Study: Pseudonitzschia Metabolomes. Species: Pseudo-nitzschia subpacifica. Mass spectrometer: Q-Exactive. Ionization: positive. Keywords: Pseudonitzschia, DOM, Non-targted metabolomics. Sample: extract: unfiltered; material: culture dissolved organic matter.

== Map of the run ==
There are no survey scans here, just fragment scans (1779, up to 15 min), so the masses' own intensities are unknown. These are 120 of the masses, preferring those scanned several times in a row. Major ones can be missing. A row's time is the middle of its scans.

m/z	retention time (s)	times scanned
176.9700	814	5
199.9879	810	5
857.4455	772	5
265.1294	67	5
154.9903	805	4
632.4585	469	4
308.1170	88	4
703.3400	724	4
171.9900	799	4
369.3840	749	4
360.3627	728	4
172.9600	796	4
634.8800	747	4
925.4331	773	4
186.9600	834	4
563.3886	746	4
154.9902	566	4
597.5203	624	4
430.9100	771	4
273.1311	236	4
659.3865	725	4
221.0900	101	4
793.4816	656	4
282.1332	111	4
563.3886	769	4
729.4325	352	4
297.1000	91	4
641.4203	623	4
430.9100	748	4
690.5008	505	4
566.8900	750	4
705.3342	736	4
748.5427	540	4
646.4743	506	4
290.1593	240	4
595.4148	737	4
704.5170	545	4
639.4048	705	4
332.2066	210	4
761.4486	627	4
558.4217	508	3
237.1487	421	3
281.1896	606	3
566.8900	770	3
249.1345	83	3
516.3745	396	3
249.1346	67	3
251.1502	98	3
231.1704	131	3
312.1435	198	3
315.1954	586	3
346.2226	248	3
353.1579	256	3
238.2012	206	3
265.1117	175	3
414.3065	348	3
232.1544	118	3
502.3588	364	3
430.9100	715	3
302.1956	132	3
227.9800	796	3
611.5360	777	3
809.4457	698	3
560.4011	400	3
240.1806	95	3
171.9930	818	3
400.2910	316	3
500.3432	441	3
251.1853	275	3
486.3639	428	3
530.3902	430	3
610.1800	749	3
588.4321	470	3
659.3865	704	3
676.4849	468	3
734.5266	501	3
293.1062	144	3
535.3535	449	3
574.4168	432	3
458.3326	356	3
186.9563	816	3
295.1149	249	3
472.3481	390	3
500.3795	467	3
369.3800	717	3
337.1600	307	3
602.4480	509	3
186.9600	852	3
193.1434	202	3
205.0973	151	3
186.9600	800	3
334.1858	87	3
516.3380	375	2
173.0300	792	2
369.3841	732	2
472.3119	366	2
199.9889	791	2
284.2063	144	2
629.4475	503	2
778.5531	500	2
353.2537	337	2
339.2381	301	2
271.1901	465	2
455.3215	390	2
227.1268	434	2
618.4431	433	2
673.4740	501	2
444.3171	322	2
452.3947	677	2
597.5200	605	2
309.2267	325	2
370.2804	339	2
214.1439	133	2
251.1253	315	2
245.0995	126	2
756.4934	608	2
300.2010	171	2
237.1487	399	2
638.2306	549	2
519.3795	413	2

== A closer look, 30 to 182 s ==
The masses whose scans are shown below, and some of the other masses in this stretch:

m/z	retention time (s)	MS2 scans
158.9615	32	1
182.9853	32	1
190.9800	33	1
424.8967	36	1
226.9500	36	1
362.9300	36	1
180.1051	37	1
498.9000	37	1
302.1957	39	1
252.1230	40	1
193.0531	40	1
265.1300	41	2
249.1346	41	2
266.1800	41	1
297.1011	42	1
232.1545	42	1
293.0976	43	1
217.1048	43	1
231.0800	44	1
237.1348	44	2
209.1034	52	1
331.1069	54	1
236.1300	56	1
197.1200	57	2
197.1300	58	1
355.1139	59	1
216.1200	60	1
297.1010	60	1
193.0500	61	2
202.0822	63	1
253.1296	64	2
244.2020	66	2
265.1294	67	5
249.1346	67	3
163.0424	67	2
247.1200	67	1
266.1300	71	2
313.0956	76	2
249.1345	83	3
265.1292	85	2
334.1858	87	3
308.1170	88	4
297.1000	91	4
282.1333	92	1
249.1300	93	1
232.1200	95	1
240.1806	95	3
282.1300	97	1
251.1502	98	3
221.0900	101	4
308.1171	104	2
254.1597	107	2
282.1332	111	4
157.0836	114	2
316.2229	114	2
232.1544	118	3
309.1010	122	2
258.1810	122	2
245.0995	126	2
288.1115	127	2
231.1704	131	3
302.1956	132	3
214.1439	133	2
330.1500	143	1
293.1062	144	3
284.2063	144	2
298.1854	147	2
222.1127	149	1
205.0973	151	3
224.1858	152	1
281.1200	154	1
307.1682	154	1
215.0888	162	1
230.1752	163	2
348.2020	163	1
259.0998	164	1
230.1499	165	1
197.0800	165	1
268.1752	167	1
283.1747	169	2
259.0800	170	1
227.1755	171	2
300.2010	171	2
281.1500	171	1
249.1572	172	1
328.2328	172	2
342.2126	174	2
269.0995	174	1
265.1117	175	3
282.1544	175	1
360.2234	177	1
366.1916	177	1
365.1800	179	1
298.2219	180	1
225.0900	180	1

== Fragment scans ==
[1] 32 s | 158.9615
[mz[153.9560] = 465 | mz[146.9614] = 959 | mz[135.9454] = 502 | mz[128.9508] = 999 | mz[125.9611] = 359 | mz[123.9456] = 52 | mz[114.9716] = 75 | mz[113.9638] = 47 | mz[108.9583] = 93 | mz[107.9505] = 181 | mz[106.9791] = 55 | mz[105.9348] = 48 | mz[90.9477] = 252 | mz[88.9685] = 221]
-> Likely salt cluster ion.

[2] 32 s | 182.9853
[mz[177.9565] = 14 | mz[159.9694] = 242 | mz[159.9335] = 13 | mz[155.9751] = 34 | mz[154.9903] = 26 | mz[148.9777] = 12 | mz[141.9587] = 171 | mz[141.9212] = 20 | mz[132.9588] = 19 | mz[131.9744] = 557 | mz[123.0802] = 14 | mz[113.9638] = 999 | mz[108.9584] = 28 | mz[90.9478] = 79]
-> Likely inorganic or metal-containing ion.

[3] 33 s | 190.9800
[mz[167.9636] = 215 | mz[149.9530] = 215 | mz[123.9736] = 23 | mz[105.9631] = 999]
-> Likely inorganic or metal-containing ion.

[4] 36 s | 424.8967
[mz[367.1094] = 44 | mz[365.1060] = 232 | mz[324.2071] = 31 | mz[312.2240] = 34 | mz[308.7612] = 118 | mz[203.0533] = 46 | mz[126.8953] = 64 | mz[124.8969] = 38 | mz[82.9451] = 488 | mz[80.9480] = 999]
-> Likely inorganic or metal-containing ion.

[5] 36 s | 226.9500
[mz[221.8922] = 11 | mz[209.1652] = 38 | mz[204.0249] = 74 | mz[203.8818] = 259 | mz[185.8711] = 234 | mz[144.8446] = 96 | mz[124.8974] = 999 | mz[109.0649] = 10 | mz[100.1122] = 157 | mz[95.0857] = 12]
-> Likely salt cluster ion.

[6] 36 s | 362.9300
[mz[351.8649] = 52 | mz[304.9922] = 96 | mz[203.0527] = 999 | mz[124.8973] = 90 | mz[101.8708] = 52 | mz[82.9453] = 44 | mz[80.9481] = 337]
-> Likely salt cluster ion. This scan alone may not settle the call.

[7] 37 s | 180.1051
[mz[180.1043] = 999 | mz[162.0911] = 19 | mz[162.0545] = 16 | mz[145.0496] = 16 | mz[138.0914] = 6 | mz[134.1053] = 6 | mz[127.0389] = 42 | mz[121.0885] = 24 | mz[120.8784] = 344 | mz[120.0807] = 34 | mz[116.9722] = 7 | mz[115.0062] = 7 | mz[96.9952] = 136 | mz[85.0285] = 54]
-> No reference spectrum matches. No formula scored well.

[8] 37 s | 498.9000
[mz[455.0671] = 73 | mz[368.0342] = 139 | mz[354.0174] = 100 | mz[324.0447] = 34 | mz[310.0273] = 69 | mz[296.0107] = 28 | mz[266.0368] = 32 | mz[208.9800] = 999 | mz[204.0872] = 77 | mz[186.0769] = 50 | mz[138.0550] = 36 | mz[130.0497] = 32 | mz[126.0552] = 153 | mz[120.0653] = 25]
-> Likely salt cluster ion. This scan alone may not settle the call.

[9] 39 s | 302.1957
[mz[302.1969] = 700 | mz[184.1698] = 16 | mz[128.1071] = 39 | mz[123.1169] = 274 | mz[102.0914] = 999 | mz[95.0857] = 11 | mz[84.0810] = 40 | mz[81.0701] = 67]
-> [M+H]+ of C15H27NO5; a weak lead is CC1(C)CC(OC(=O)CCC(=O)O)CC(C)(C)N1CCO or something close to it.
Ranked candidates for C15H27NO5 [M+H]+: CC1(C)CC(OC(=O)CCC(=O)O)CC(C)(C)N1CCO, p=38% | CC1(C)CC(O)CC(C)(C)N1CCOC(=O)CCC(=O)O, p=5% | CCON1C(C)(C)CC(OC(=O)CCC(=O)O)CC1(C)C, p=4% | CC(O)N1C(C)(C)CC(OC(=O)CCC(=O)O)CC1(C)C, p=3% | something else, p=50%
Annotated peaks: 81.0701 = C6H9+ | 84.0810 = C5H10N+ | 102.0914 = C5H12NO+ | 123.1169 = C9H15+ (C6H13NO5 lost) | 302.1969 = precursor

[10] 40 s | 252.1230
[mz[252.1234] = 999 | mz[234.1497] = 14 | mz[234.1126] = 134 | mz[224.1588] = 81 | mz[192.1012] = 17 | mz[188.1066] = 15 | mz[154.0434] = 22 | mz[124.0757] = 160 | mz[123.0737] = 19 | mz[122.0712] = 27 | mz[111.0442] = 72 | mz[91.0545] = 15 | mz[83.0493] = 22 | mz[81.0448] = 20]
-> Likely formula C13H17NO4 ([M+H]+, ion C13H18NO4+).
Annotated peaks: 83.0493 = C5H7O+ (C8H11NO3 lost) | 91.0545 = C7H7+ (C6H11NO4 lost) | 111.0442 = C6H7O2+ (C7H11NO2 lost) | 124.0757 = C7H10NO+ (C6H8O3 lost) | 188.1066 = C12H14NO+ (CH2O2 + H2O lost) | 192.1012 = C11H14NO2+ (C2H4O2 lost) | 234.1126 = C13H16NO3+ (H2O lost) | 252.1234 = precursor

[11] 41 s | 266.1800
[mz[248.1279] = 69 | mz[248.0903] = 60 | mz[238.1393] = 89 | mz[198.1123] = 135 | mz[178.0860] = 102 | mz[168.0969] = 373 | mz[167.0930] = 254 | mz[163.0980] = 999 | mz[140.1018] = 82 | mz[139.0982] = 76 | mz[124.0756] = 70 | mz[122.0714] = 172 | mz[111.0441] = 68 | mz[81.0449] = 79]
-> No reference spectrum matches. No formula scored well.

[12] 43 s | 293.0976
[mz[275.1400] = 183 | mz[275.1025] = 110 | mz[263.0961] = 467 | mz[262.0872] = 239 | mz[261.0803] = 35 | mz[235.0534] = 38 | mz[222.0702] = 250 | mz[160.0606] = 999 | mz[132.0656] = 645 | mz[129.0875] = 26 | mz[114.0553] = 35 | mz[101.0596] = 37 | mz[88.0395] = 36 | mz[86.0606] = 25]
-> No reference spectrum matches. No formula scored well. By mass alone: 160.0606 C6H10NO4+, 132.0656 C5H10NO3+.

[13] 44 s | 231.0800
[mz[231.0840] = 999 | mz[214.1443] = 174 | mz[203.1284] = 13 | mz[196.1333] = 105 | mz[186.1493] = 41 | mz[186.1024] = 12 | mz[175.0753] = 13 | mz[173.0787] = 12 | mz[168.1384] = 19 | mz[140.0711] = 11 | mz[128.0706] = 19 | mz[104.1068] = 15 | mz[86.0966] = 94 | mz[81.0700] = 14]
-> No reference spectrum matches. No formula scored well. By mass alone: 140.0711 C7H10NO2+, 128.0706 C6H10NO2+, 104.1068 C5H14NO+, 86.0966 C5H12N+, 81.0700 C6H9+. Often a marker: 86.0966 (leucine or isoleucine immonium); isomers are possible.

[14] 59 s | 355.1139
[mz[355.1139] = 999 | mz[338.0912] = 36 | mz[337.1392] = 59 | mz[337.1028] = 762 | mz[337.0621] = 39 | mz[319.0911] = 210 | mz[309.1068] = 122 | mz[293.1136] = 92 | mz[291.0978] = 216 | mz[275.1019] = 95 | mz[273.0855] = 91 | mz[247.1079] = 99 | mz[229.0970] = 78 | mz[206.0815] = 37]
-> Likely formula C15H18N2O8 ([M+H]+, ion C15H19N2O8+).
Ranked candidates for C15H18N2O8 [M+H]+: O=C(O)CCCC(NC=CC1=CC(C(=O)O)=NC(C(=O)O)C1)C(=O)O (in silico), p=8% | Nc1c(CC(=O)O)c(N)c(CC(=O)O)c(CC(=O)O)c1CCC(=O)O, p=4% | Nc1c(CCC(=O)O)c(CC(=O)O)c(N)c(CC(=O)O)c1CC(=O)O, p=3% | something else, p=85%
Annotated peaks: 206.0815 = C11H12NO3+ (C4H7NO5 lost) | 229.0970 = C13H13N2O2+ (C2H6O6 lost) | 247.1079 = C13H15N2O3+ (C2H4O5 lost) | 273.0855 = C11H15NO7+• | 275.1019 = C14H15N2O4+ (CH4O4 lost) | 291.0978 = C14H15N2O5+ (CH2O2 + H2O lost) | 293.1136 = C14H17N2O5+ (CH2O3 lost) | 337.1028 = C15H17N2O7+ (H2O lost) | 355.1139 = precursor

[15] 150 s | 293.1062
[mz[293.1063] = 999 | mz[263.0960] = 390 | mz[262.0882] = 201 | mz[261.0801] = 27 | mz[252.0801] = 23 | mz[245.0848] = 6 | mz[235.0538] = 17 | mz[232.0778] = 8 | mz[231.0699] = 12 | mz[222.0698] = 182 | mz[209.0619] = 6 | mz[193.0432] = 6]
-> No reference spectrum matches. Formula candidates: C13H17N4O2S+, score 0.19. Mass differences fit CH2O to 263.0960.

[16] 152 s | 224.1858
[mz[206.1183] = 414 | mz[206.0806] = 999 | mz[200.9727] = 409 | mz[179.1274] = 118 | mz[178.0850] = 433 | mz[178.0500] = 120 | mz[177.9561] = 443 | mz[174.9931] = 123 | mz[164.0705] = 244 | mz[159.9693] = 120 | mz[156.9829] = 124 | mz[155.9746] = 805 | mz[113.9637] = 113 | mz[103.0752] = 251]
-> Best ion formula, uncertain: C10H26NO4+. The call may need more than this one scan.

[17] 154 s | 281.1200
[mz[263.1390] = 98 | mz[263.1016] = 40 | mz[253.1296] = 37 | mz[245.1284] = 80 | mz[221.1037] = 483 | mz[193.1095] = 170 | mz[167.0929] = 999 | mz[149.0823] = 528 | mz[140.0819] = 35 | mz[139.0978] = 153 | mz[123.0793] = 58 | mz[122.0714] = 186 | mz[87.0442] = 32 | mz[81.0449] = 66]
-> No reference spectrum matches. No formula scored well. By mass alone: 167.0929 C7H11N4O+, 149.0823 C7H9N4+, 139.0978 C6H11N4+, 122.0714 C6H8N3+, 81.0449 C4H5N2+.

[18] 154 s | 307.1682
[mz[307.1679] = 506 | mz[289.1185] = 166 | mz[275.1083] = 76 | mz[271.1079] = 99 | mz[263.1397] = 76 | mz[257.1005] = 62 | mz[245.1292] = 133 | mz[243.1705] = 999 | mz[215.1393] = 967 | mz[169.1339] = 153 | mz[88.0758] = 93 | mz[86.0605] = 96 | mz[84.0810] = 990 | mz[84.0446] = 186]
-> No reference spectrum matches. Formula candidates: C13H27N2O4S+, score 0.26. By mass alone: 169.1339 C9H17N2O+, 88.0758 C4H10NO+, 86.0605 C4H8NO+, 84.0810 C5H10N+, 84.0446 C4H6NO+. Often a marker: 84.0810 (lysine or pipecolate immonium), 84.0446 (glutamate or glutamine fragment); isomers are possible.

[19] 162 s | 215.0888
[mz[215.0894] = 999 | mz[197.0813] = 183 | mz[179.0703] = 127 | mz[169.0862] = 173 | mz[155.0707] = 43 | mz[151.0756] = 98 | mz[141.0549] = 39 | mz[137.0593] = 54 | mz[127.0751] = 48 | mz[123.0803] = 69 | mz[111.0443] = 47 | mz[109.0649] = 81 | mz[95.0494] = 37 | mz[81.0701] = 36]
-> Best ion formula, uncertain: C8H16NaO5+. This scan alone may not settle the call.

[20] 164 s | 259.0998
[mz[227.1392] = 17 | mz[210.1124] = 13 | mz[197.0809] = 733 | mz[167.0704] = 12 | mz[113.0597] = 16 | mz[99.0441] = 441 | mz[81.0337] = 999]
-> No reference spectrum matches. Formula candidates: C12H19O4S+, score 0.87. Assuming C12H19O4S+: fragment formulas: 197.0809 C10H13O4+, 99.0441 C5H7O2+, 81.0337 C5H5O+.

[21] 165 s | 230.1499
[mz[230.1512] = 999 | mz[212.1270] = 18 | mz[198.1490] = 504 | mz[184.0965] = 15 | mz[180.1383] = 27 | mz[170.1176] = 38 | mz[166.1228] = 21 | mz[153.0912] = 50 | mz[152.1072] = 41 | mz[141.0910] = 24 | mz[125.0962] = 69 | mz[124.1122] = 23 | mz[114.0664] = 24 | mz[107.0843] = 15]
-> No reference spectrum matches. No formula scored well. By mass alone: 170.1176 C9H16NO2+, 153.0912 C9H13O2+, 152.1072 C9H14NO+, 125.0962 C8H13O+.

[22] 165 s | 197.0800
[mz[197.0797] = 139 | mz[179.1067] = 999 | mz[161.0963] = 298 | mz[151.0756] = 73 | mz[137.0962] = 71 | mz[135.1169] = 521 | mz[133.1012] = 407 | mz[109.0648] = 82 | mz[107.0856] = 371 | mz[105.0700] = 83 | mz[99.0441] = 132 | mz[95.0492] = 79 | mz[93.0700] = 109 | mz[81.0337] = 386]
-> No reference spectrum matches. No formula scored well. By mass alone: 151.0756 C9H11O2+, 137.0962 C9H13O+, 109.0648 C7H9O+, 107.0856 C8H11+, 105.0700 C8H9+, 99.0441 C5H7O2+, 95.0492 C6H7O+, 93.0700 C7H9+, 81.0337 C5H5O+.

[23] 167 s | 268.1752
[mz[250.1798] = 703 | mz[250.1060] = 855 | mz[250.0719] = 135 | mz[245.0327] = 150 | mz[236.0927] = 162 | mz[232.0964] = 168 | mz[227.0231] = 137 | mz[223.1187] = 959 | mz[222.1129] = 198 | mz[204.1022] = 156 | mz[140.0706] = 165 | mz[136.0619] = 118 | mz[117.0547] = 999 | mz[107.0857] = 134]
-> Ion formula C11H26NO6+; adduct and structure open. This scan alone may not settle the call.

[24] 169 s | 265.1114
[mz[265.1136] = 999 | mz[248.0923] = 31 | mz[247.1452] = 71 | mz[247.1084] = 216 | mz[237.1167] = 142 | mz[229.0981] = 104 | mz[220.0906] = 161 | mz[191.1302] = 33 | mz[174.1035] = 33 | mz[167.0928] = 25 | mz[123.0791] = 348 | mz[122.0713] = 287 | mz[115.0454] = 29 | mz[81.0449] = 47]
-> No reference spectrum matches. No formula scored well. Mass differences fit CO to 237.1167, CH3NO to 220.0906. By mass alone: 167.0928 C7H11N4O+, 122.0713 C6H8N3+, 81.0449 C4H5N2+.

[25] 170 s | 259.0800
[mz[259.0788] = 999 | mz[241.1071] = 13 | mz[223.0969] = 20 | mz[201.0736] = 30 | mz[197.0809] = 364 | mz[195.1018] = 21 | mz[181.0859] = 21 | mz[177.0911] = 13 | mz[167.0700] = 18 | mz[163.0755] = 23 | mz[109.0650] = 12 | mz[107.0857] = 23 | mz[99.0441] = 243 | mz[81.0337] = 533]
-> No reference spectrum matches. No formula scored well. By mass alone: 99.0441 C5H7O2+, 81.0337 C5H5O+.

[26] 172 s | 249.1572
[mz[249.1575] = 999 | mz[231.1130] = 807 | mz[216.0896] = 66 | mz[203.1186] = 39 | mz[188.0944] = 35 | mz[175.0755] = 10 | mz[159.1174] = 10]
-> Ion formula C12H22N2NaO2+; adduct and structure open. This ion alone may not settle the call.

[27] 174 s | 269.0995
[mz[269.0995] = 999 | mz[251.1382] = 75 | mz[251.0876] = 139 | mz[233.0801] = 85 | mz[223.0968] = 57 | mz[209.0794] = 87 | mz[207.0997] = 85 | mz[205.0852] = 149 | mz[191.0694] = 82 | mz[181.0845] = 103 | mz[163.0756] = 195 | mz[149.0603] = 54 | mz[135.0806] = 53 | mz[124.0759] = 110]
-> Likely formula C11H18O6 ([M+Na]+, ion C11H18NaO6+).

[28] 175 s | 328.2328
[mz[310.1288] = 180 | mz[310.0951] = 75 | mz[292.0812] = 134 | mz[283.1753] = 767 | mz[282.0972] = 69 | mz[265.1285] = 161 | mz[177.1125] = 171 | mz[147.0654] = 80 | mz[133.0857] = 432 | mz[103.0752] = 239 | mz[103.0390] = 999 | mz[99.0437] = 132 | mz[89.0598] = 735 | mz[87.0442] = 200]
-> Likely formula C14H30O7 ([M+NH4]+, ion C14H34NO7+). Likely class: Organooxygen compounds.
Annotated peaks: 87.0442 = C4H7O2+ | 89.0598 = C4H9O2+ | 99.0437 = C5H7O2+ | 103.0390 = C4H7O3+ | 103.0752 = C5H11O2+ | 133.0857 = C6H13O3+ | 147.0654 = C6H11O4+ | 177.1125 = C8H17O4+ | 283.1753 = C12H27O7+ (C2H7N lost)

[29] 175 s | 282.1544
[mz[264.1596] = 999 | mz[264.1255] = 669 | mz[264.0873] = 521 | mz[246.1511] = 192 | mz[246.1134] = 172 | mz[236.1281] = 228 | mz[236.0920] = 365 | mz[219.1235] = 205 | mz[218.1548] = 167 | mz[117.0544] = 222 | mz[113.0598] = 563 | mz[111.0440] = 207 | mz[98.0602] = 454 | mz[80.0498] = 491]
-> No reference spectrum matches. No formula scored well. By mass alone: 117.0544 C5H9O3+, 80.0498 C5H6N+.

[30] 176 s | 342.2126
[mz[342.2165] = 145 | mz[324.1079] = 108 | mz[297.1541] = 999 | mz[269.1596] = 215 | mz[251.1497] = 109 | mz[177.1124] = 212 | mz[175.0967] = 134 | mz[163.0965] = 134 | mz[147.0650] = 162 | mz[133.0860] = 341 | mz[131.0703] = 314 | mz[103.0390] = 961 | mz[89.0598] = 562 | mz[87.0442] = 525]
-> [M+NH4]+ of C14H28O8; a weak lead is CCOC(=O)COCCOCCOCCOCCOCCO or something close to it.
Ranked candidates for C14H28O8 [M+NH4]+: CCOC(=O)COCCOCCOCCOCCOCCO, p=42% | something else, p=58%
Annotated peaks: 87.0442 = C4H7O2+ | 89.0598 = C4H9O2+ | 103.0390 = C4H7O3+ | 131.0703 = C6H11O3+ | 133.0860 = C6H13O3+ | 147.0650 = C6H11O4+ | 163.0965 = C7H15O4+ (C7H17NO4 lost) | 175.0967 = C8H15O4+ | 177.1124 = C8H17O4+ (C6H15NO4 lost) | 251.1497 = C11H23O6+ (C3H9NO2 lost) | 269.1596 = C11H25O7+ (C3H7NO lost) | 297.1541 = C12H25O8+ (C2H7N lost) | 342.2165 = precursor

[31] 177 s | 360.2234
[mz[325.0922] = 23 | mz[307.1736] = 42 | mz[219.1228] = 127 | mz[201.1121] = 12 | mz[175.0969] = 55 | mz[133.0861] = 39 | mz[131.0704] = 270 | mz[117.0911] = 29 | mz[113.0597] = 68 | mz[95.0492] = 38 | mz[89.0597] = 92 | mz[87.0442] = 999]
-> Best ion formula, uncertain: C14H34NO9+. This ion alone may not settle the call.
Annotated peaks: 87.0442 = C4H7O2+ | 89.0597 = C4H9O2+ | 113.0597 = C6H9O2+ | 131.0704 = C6H11O3+ | 175.0969 = C8H15O4+

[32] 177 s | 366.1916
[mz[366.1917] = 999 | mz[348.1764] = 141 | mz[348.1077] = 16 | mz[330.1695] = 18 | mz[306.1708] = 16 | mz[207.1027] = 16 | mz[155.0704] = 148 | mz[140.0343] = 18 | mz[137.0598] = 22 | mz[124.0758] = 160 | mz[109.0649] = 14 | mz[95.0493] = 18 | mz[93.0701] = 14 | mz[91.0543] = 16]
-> Best ion formula, uncertain: C19H28NO6+.
Annotated peaks: 91.0543 = C7H7+ | 93.0701 = C7H9+ | 95.0493 = C6H7O+ | 109.0649 = C7H9O+ | 124.0758 = C7H10NO+ | 137.0598 = C8H9O2+ | 140.0343 = C6H6NO3+ | 155.0704 = C8H11O3+ | 207.1027 = C12H15O3+ (C7H13NO3 lost) | 306.1708 = C17H24NO4+ (C2H4O2 lost) | 330.1695 = C19H24NO4+ (2 H2O lost) | 366.1917 = precursor

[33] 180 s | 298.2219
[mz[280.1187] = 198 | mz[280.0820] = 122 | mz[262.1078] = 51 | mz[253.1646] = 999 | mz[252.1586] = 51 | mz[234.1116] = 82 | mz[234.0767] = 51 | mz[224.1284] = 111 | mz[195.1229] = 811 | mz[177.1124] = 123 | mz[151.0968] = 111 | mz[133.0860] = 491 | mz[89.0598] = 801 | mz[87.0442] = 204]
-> Likely formula C13H28O6 ([M+NH4]+, ion C13H32NO6+). Likely class: Organooxygen compounds.
Annotated peaks: 87.0442 = C4H7O2+ | 89.0598 = C4H9O2+ | 133.0860 = C6H13O3+ | 151.0968 = C6H15O4+ (C7H17NO2 lost) | 195.1229 = C8H19O5+ (C5H13NO lost) | 253.1646 = C11H25O6+ (C2H7N lost)

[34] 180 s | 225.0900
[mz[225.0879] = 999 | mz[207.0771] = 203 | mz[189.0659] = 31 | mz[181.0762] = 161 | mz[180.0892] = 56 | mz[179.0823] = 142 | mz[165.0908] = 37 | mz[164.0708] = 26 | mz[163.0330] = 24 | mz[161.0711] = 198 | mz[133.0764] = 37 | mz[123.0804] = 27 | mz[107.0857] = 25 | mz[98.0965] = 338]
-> Likely formula C10H12N2O4 ([M+H]+, ion C10H13N2O4+).
Annotated peaks: 107.0857 = C8H11+ (C2H2N2O4 lost) | 123.0804 = C8H11O+ (C2H2N2O3 lost) | 133.0764 = C8H9N2+ (C2H4O4 lost) | 161.0711 = C9H9N2O+ (CH2O2 + H2O lost) | 164.0708 = C9H10NO2+ (CH3NO2 lost) | 179.0823 = C9H11N2O2+ (CH2O2 lost) | 180.0892 = C9H12N2O2+• | 189.0659 = C10H9N2O2+ (2 H2O lost) | 207.0771 = C10H11N2O3+ (H2O lost) | 225.0879 = precursor

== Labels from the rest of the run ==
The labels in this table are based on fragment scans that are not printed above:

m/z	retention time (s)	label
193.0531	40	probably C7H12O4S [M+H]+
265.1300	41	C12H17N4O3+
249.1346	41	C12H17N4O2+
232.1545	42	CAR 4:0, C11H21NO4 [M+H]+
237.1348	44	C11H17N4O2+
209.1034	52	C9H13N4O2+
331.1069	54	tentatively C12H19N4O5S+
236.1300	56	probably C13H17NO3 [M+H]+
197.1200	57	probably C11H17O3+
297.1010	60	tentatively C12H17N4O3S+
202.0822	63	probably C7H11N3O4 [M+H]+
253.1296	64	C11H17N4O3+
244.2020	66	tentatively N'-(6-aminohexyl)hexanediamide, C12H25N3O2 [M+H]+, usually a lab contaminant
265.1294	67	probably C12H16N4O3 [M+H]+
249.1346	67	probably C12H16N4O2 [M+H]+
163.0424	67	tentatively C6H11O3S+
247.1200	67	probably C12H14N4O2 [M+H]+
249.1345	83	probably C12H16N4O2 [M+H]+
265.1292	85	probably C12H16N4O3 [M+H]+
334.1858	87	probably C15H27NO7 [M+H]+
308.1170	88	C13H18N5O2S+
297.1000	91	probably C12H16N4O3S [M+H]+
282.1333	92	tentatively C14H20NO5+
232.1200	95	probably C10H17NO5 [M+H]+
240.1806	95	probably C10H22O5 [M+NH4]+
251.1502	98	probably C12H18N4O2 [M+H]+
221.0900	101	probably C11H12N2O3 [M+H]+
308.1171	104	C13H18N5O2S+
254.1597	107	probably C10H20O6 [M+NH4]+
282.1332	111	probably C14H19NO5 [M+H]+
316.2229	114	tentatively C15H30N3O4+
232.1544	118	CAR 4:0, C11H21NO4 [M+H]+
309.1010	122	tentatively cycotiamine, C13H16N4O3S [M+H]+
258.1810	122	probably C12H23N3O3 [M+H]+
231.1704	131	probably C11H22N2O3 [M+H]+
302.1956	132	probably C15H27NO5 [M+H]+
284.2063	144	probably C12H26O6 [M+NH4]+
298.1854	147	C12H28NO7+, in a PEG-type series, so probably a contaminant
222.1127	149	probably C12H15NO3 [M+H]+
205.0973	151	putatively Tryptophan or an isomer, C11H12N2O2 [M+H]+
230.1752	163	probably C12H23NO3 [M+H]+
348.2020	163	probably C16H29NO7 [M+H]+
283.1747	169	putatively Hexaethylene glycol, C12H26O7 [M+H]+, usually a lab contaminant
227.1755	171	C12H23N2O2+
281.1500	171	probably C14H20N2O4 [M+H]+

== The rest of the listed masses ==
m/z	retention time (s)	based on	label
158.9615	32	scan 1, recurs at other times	probably a salt cluster ion (perhaps background, or a peak's tail)
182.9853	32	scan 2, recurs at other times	probably an inorganic or metal-containing ion (perhaps background, or a peak's tail)
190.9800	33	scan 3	probably an inorganic or metal-containing ion
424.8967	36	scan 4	probably an inorganic or metal-containing ion
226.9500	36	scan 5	probably a salt cluster ion
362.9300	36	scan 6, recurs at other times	probably a salt cluster ion (perhaps background, or a peak's tail)
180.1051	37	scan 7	unassigned
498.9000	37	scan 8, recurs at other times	probably a salt cluster ion (perhaps background, or a peak's tail)
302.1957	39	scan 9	tentatively CC1(C)CC(OC(=O)CCC(=O)O)CC(C)(C)N1CCO or an isomer, C15H27NO5 [M+H]+, usually a lab contaminant
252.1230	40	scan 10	probably C13H17NO4 [M+H]+
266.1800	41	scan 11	unassigned
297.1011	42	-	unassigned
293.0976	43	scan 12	unassigned
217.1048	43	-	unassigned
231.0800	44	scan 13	unassigned
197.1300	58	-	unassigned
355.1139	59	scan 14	probably C15H18N2O8 [M+H]+
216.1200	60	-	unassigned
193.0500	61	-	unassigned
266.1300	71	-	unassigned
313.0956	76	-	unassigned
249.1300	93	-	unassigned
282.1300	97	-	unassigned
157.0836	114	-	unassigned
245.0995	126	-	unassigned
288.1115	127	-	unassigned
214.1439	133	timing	probably [M+H-NH3]+ of the molecule that gives 231.1704 (C11H22N2O3)
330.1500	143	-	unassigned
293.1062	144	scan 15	unassigned
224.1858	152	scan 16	tentatively C10H26NO4+
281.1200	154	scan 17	unassigned
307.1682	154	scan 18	unassigned
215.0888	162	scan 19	tentatively C8H16NaO5+
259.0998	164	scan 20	unassigned
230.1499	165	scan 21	unassigned
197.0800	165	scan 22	unassigned
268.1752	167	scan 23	probably C11H26NO6+
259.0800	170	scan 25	unassigned
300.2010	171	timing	probably [M+NH4]+ of the molecule that gives 283.1747 (putatively Hexaethylene glycol), usually a lab contaminant
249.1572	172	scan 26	probably C12H22N2NaO2+
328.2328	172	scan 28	probably C14H30O7 [M+NH4]+
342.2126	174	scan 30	tentatively CCOC(=O)COCCOCCOCCOCCOCCO or an isomer, C14H28O8 [M+NH4]+, usually a lab contaminant
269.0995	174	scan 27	probably C11H18O6 [M+Na]+
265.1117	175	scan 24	unassigned
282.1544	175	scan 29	unassigned
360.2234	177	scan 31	tentatively C14H34NO9+, in a PEG-type series, so probably a contaminant
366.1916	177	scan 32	tentatively C19H28NO6+
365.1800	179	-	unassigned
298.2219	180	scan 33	probably C13H28O6 [M+NH4]+
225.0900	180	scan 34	probably C10H12N2O4 [M+H]+

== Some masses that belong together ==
- At 131 s, 2 masses probably come from one molecule, C11H22N2O3: 231.1704 [M+H]+ and 214.1439 [M+H-NH3]+.
- At 169 s, 2 masses probably come from one molecule, putatively Hexaethylene glycol (C12H26O7), usually a lab contaminant: 283.1747 [M+H]+ and 300.2010 [M+NH4]+.